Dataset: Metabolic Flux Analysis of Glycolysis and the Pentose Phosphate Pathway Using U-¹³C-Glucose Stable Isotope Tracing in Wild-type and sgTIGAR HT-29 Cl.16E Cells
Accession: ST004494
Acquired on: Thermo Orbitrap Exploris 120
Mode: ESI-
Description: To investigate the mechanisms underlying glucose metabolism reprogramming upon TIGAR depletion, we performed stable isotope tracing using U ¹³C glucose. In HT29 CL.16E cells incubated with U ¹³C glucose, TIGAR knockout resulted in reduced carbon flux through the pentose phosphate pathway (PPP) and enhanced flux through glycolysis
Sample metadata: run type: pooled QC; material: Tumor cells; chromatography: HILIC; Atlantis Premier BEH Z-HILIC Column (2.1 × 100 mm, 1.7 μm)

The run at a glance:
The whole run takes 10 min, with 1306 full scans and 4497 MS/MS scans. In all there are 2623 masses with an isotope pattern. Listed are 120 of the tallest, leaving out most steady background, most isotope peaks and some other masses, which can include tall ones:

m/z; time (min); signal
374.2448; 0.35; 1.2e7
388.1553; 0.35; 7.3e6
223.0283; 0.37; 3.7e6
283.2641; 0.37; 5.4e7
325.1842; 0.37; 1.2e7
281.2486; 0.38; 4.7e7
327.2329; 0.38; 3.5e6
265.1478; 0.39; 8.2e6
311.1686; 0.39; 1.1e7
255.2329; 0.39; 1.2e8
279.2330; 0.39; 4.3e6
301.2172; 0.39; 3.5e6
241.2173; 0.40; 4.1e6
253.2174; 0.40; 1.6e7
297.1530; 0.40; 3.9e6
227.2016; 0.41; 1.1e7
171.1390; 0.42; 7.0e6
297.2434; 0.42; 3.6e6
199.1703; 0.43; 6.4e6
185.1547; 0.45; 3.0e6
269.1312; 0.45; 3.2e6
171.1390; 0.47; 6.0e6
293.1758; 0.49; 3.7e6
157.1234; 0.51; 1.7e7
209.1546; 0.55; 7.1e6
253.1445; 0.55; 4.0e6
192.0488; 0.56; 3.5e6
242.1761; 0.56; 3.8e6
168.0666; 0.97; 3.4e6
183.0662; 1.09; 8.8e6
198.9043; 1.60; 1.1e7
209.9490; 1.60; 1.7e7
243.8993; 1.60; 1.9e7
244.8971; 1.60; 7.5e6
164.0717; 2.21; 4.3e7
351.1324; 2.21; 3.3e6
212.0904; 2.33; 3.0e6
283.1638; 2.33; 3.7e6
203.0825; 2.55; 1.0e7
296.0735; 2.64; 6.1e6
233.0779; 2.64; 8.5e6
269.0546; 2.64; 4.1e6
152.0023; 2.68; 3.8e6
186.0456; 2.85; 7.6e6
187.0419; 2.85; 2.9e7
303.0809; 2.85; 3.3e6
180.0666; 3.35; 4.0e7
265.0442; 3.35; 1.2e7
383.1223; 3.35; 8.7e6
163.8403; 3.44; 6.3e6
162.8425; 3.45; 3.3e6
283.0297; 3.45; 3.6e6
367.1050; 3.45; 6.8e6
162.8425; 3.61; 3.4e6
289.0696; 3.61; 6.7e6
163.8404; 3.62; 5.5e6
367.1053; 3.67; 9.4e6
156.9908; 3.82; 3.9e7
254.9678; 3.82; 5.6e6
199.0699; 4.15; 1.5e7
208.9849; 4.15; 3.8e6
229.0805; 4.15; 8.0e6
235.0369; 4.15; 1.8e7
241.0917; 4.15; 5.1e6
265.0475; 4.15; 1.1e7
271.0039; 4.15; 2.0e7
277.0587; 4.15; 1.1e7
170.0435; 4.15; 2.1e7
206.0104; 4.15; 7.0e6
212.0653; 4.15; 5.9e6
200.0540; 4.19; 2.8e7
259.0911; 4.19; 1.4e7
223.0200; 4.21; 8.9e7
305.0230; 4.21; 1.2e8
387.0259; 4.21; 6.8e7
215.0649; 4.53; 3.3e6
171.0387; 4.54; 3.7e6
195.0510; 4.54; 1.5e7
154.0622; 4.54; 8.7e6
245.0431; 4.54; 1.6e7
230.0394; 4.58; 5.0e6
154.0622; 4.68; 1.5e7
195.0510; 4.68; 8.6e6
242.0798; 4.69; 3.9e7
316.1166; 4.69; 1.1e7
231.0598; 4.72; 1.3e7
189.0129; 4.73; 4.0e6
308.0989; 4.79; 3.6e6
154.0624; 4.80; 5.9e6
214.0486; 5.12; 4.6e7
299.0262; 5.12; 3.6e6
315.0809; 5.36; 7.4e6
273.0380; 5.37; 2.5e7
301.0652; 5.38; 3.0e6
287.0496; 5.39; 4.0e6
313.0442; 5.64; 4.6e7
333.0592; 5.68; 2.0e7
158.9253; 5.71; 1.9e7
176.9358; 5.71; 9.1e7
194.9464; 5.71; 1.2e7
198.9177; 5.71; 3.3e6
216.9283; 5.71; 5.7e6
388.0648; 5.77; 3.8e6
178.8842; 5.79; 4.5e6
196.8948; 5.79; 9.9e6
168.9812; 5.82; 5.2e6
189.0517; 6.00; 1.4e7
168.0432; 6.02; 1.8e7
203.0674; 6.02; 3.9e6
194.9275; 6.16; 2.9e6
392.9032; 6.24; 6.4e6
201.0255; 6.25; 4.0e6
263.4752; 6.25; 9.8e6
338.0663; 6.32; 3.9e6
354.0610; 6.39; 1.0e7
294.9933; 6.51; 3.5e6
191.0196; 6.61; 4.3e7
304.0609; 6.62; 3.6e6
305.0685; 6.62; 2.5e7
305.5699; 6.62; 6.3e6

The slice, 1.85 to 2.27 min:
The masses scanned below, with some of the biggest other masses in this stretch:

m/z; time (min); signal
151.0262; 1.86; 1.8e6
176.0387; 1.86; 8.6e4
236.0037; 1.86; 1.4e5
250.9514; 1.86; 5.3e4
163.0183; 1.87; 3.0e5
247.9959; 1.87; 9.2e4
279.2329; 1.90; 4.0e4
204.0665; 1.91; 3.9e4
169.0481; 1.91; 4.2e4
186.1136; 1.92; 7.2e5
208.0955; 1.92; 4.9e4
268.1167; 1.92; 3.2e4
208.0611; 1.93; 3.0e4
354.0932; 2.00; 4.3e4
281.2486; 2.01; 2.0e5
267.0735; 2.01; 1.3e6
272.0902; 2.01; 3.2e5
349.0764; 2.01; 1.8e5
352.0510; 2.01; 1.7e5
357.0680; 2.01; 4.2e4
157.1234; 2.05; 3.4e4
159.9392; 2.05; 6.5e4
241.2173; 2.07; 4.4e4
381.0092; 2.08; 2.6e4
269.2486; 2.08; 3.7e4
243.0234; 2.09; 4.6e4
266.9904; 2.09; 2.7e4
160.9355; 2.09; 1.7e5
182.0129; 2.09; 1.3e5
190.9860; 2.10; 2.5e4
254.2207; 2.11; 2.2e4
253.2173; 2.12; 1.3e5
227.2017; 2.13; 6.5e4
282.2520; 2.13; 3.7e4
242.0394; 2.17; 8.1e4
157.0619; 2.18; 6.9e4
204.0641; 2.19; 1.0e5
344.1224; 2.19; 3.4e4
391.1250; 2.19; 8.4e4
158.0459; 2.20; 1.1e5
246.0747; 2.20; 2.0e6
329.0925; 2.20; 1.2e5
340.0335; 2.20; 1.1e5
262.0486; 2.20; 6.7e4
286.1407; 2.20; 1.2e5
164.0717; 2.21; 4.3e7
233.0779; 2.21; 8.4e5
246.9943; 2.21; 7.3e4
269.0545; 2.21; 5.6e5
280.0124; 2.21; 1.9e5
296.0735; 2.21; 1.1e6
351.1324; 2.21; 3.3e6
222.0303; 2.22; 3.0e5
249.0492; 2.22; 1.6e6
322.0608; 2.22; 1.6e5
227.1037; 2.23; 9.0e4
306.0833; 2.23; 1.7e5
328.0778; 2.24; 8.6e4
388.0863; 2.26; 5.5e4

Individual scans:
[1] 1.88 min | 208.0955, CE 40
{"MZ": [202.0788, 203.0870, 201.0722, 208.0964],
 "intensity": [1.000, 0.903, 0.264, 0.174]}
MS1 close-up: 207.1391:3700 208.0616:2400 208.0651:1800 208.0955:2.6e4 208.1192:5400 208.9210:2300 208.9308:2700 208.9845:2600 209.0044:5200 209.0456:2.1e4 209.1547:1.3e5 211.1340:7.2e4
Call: Composition C9H15NNaO3-; not identified further. Another ion of the same compound would help confirm this. Some main peaks are unassigned, so the spectrum may be mixed.

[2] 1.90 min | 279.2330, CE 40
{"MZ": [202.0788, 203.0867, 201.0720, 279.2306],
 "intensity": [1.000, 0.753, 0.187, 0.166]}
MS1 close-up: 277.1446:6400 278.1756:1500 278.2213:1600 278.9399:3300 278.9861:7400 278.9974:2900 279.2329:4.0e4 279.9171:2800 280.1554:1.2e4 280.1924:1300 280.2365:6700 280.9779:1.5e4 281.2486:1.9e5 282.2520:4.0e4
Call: Tentative composition C18H31O2-. Some main peaks are unassigned, so the spectrum may be mixed.

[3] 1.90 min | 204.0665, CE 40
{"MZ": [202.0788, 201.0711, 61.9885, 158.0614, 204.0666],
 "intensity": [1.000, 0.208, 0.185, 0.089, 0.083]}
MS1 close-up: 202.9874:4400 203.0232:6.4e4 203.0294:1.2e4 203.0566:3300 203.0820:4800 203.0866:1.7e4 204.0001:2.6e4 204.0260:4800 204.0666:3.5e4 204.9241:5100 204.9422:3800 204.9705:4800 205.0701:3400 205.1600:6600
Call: Tentative composition C11H10NO3-. This spectrum alone may not be enough to confirm it. Some main peaks are unassigned, so the spectrum may be mixed. The spectrum may be mixed.

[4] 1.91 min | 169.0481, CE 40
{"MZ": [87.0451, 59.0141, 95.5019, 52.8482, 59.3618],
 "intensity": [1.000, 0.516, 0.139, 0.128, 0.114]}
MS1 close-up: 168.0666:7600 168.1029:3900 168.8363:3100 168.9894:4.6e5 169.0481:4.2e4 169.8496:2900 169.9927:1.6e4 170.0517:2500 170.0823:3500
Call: Likely formula C5H10O2 ([M-H+HCOONa]-, ion C6H10NaO4-). Another ion of the same compound would help confirm this. Estimated probability 0.80. The spectrum may be mixed.
Fragment ions:
m/z 59.0141 C2H3O2- loss of C4H7NaO2
m/z 87.0451 C4H7O2- loss of C2H3NaO2

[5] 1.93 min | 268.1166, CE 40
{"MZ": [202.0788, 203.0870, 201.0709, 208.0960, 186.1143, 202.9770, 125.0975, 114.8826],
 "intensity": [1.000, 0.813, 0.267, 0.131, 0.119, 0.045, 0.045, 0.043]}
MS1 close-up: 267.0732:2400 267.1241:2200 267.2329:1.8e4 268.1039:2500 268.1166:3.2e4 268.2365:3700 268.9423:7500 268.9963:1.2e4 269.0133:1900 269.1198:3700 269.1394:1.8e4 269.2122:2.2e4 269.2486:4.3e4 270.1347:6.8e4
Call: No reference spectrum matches. Tentative formulas, best first: C17H18NS- 0.24. Precursor loses C2H4O2 to 208.0960.

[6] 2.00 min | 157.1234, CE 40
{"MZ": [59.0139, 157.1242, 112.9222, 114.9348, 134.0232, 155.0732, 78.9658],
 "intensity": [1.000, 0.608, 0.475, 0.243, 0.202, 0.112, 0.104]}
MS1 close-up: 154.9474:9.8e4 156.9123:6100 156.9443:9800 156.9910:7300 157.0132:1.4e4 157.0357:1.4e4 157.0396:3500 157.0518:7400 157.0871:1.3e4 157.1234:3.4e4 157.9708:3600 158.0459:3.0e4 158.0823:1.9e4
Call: Composition C9H17O2-; not identified further. This scan alone may not settle the call. The spectrum may be mixed.

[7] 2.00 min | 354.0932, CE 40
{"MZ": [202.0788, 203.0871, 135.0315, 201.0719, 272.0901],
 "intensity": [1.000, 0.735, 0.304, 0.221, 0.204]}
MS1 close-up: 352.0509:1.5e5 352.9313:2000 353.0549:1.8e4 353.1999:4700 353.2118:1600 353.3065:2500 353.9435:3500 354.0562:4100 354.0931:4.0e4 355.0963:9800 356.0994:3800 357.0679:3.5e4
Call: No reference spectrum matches. Tentative formulas, best first: C13H11F3N7O2- 0.32. Low-mass fragments fit 135.0315 C5H3N4O-.

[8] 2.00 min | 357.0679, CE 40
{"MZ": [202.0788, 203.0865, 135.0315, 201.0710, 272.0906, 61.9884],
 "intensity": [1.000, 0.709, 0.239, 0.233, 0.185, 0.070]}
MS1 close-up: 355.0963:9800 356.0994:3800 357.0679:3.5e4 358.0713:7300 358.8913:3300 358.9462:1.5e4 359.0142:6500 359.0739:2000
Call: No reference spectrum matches. Tentative formulas, best first: C14H18N2O5PS- 0.64. Top candidate: [M-H]- of C14H19N2O5PS.

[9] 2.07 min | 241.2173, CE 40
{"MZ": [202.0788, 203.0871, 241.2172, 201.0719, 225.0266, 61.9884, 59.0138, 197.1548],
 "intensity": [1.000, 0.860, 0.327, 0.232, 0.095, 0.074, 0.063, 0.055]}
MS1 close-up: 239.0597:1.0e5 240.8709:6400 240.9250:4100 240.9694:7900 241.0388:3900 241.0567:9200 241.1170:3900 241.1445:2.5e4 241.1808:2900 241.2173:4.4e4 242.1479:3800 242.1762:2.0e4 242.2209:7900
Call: Composition C15H29O2-; not identified further. Some main peaks are unassigned, so the spectrum may be mixed. The spectrum may be mixed.

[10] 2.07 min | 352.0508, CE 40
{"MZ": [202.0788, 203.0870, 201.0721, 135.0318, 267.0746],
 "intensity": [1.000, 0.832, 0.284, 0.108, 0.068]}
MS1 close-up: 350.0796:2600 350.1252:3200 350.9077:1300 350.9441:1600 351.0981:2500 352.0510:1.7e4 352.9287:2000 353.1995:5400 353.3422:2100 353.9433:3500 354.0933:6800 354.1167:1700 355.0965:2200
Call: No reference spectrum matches. Tentative formulas, best first: C17H16Cl2NO3- 0.10. Low-mass fragments fit 135.0318 C5H3N4O-.

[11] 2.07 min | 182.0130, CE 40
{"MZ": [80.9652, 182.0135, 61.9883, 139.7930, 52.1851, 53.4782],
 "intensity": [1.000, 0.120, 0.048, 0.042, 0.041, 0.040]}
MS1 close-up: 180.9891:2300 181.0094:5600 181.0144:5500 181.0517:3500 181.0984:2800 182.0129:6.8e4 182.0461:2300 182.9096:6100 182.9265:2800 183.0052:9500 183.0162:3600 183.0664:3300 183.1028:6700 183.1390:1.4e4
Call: Likely formula C4H9NO5S ([M-H]-, ion C4H8NO5S-). Estimated probability 0.97.
Fragment ions:
m/z 80.9652 HO3S- loss of C4H7NO2
m/z 182.0135 precursor
Candidates for C4H9NO5S [M-H]-, with the chance of each:
Homocysteic acid, NC(CCS(=O)(=O)O)C(=O)O 16%
none of these 84%

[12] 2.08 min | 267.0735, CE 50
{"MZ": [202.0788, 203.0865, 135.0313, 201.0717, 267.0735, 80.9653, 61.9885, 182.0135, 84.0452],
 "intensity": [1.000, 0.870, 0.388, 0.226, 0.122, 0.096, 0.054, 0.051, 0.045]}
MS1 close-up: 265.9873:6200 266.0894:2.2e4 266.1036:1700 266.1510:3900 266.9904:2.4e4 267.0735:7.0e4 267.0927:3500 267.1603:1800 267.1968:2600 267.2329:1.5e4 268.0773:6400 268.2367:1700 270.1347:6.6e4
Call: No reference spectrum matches. Formula: undetermined. Precursor loses C5H8O4 to 135.0313. Low-mass fragments fit 135.0313 C5H3N4O-.

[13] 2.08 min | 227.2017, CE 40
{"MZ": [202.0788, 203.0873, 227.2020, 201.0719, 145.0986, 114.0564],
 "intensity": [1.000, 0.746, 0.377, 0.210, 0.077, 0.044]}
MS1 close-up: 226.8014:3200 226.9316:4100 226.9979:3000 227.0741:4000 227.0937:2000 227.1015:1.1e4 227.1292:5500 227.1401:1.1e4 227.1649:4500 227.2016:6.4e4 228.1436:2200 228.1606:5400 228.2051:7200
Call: Composition C14H27O2-; not identified further. Some main peaks are unassigned, so the spectrum may be mixed.

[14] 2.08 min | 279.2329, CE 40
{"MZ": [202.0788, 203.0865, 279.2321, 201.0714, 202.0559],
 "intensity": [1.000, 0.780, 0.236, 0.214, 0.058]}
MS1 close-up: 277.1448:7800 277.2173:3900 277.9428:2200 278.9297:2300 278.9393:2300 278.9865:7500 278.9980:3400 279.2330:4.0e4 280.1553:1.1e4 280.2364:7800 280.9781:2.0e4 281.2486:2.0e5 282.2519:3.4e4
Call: Tentative composition C18H31O2-. Some main peaks are unassigned, so the spectrum may be mixed.

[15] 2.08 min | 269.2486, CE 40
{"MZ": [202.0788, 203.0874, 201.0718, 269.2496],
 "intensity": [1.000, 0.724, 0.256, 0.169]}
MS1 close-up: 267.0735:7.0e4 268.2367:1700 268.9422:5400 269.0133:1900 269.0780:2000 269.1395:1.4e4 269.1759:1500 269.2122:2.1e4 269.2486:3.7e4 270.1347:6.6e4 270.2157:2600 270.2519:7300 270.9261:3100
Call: Tentative composition C17H33O2-. Some main peaks are unassigned, so the spectrum may be mixed. The spectrum may be mixed.

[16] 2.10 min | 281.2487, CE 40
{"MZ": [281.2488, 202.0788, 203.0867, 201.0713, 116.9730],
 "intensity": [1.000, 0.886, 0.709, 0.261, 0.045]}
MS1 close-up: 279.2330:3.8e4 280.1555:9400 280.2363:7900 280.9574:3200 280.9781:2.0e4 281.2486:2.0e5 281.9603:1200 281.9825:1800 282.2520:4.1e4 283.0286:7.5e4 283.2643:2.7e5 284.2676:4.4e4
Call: Composition C18H33O2-; not identified further. Some main peaks are unassigned, so the spectrum may be mixed.

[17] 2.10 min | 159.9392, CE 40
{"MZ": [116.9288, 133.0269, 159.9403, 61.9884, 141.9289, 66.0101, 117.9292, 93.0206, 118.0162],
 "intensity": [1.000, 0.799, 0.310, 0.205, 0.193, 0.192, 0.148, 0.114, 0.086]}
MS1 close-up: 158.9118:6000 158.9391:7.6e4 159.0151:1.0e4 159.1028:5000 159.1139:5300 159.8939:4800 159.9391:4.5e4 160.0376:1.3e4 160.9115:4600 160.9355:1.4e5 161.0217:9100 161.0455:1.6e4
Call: Likely inorganic or metal-containing ion. Estimated probability 0.80.

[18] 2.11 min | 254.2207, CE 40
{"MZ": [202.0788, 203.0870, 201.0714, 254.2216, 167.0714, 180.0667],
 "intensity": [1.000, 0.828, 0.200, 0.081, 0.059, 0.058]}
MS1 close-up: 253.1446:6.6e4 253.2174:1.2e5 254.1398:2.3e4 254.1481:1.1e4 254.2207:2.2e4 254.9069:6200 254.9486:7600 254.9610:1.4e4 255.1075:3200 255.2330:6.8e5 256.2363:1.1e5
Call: Composition C16H29O2-; not identified further. What was isolated is the M+1 isotope of that ion. The spectrum may be mixed.

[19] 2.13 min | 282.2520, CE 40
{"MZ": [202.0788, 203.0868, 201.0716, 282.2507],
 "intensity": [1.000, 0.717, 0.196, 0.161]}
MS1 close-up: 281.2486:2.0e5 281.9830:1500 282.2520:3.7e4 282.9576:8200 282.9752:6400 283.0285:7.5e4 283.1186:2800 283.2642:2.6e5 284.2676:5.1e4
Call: Composition C18H33O2-; not identified further. What was isolated is the M+1 isotope of that ion.

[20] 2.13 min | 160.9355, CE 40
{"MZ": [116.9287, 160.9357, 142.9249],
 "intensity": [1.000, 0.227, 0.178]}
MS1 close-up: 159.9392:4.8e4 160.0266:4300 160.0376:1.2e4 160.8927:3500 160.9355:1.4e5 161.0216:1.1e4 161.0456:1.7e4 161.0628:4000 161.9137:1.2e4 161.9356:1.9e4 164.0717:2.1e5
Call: Likely inorganic or metal-containing ion. Estimated probability 0.80.

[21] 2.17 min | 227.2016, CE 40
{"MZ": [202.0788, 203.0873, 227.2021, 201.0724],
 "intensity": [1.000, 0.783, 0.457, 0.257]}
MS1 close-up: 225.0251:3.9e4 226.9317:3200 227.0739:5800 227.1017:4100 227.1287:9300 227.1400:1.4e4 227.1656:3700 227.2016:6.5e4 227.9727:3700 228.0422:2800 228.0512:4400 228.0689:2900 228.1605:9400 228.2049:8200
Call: Composition C14H27O2-; not identified further. Some main peaks are unassigned, so the spectrum may be mixed.

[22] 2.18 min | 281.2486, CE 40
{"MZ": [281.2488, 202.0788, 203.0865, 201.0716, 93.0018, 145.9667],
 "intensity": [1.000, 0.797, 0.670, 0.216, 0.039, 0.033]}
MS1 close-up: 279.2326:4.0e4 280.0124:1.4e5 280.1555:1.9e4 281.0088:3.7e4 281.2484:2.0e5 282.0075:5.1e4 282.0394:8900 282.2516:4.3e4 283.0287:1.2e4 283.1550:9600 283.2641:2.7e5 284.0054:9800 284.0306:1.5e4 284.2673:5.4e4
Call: Composition C18H33O2-; not identified further. Some main peaks are unassigned, so the spectrum may be mixed.

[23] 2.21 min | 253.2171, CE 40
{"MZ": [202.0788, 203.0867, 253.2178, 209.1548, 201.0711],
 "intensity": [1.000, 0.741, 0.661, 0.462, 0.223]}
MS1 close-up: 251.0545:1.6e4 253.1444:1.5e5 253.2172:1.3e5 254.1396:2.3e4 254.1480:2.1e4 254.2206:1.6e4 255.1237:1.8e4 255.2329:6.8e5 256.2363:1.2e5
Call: Likely formula C16H30O2 ([M-H]-, ion C16H29O2-). Some main peaks are unassigned, so the spectrum may be mixed. The spectrum may be mixed.

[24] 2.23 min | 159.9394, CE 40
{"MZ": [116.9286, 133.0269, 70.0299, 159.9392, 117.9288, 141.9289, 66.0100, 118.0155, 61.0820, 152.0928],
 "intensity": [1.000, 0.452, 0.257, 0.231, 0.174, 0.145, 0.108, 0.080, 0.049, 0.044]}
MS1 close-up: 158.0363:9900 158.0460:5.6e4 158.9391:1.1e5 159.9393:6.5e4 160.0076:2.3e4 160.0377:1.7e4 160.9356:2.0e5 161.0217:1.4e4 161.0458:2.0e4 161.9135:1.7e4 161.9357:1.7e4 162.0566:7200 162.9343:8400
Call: Likely inorganic or metal-containing ion. Estimated probability 0.80.

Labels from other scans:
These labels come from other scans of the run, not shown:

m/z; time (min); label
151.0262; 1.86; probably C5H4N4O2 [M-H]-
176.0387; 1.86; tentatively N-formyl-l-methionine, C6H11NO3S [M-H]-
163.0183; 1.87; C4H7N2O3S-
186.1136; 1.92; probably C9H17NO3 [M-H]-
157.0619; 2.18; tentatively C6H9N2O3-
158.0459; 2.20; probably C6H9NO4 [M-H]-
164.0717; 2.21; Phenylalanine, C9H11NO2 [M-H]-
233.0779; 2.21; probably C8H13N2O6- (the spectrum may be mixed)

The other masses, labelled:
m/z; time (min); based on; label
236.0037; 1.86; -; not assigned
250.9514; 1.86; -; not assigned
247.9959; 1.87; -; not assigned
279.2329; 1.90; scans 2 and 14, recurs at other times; tentatively C18H31O2- (the spectrum may be mixed) (perhaps background, or a peak's tail)
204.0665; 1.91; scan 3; tentatively C11H10NO3- (the spectrum may be mixed)
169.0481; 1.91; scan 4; probably C5H10O2 [M-H+HCOONa]- (the spectrum may be mixed)
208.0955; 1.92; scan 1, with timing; probably [M+Na-2H]- of the molecule that gives 186.1136 (C9H17NO3)
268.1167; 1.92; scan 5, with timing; probably [M-H+CH3COONa]- of the molecule that gives 186.1136 (C9H17NO3)
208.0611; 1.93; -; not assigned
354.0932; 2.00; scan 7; not assigned
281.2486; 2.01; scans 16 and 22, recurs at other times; probably C18H33O2- (the spectrum may be mixed) (perhaps background, or a peak's tail)
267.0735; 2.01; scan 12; not assigned
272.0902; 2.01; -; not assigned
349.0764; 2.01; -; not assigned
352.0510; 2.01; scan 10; not assigned
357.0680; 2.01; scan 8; not assigned
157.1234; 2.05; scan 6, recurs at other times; probably C9H17O2- (the spectrum may be mixed) (perhaps background, or a peak's tail)
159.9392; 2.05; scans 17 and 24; probably an inorganic or metal-containing ion
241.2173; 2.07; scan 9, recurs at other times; probably C15H29O2- (the spectrum may be mixed) (perhaps background, or a peak's tail)
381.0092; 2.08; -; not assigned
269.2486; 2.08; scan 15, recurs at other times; tentatively C17H33O2- (the spectrum may be mixed) (perhaps background, or a peak's tail)
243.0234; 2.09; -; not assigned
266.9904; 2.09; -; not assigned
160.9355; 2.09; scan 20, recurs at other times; probably an inorganic or metal-containing ion (perhaps background, or a peak's tail)
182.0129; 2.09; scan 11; probably C4H9NO5S [M-H]-
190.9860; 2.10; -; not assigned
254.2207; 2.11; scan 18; perhaps an isotope peak of C16H29O2-
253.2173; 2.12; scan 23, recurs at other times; probably C16H30O2 [M-H]- (the spectrum may be mixed) (perhaps background, or a peak's tail)
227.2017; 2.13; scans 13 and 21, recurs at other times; probably C14H27O2- (the spectrum may be mixed) (perhaps background, or a peak's tail)
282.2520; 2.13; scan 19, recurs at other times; perhaps an isotope peak of C18H33O2- (perhaps background, or a peak's tail)
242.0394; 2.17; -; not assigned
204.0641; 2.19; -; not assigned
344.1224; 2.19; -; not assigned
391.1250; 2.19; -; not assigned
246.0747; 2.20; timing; probably [M-H+CH3COONa]- of the molecule that gives 164.0717 (Phenylalanine)
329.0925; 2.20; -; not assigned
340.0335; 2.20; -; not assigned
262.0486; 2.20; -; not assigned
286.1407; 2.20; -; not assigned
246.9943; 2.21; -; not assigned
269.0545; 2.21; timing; probably [M+Cl]- of the molecule that gives 233.0779 (C8H14N2O6)
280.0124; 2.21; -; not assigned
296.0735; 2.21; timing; probably [M+NO3]- of the molecule that gives 233.0779 (C8H14N2O6)
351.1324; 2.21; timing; probably [2M+Na-2H]- of the molecule that gives 164.0717 (Phenylalanine)
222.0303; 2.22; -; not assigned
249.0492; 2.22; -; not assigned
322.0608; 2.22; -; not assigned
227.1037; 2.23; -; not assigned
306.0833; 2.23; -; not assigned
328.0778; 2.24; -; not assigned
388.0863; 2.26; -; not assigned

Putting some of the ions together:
- At 1.92 min, 3 masses probably come from one molecule, C9H17NO3: 186.1136 [M-H]-, 208.0955 [M+Na-2H]- and 268.1167 [M-H+CH3COONa]-.
- At 2.21 min, 3 masses probably come from one molecule, Phenylalanine (C9H11NO2): 164.0717 [M-H]-, 246.0747 [M-H+CH3COONa]- and 351.1324 [2M+Na-2H]-.
- At 2.21 min, 3 masses probably come from one molecule, C8H14N2O6: 233.0779 [M-H]-, 269.0545 [M+Cl]- and 296.0735 [M+NO3]-.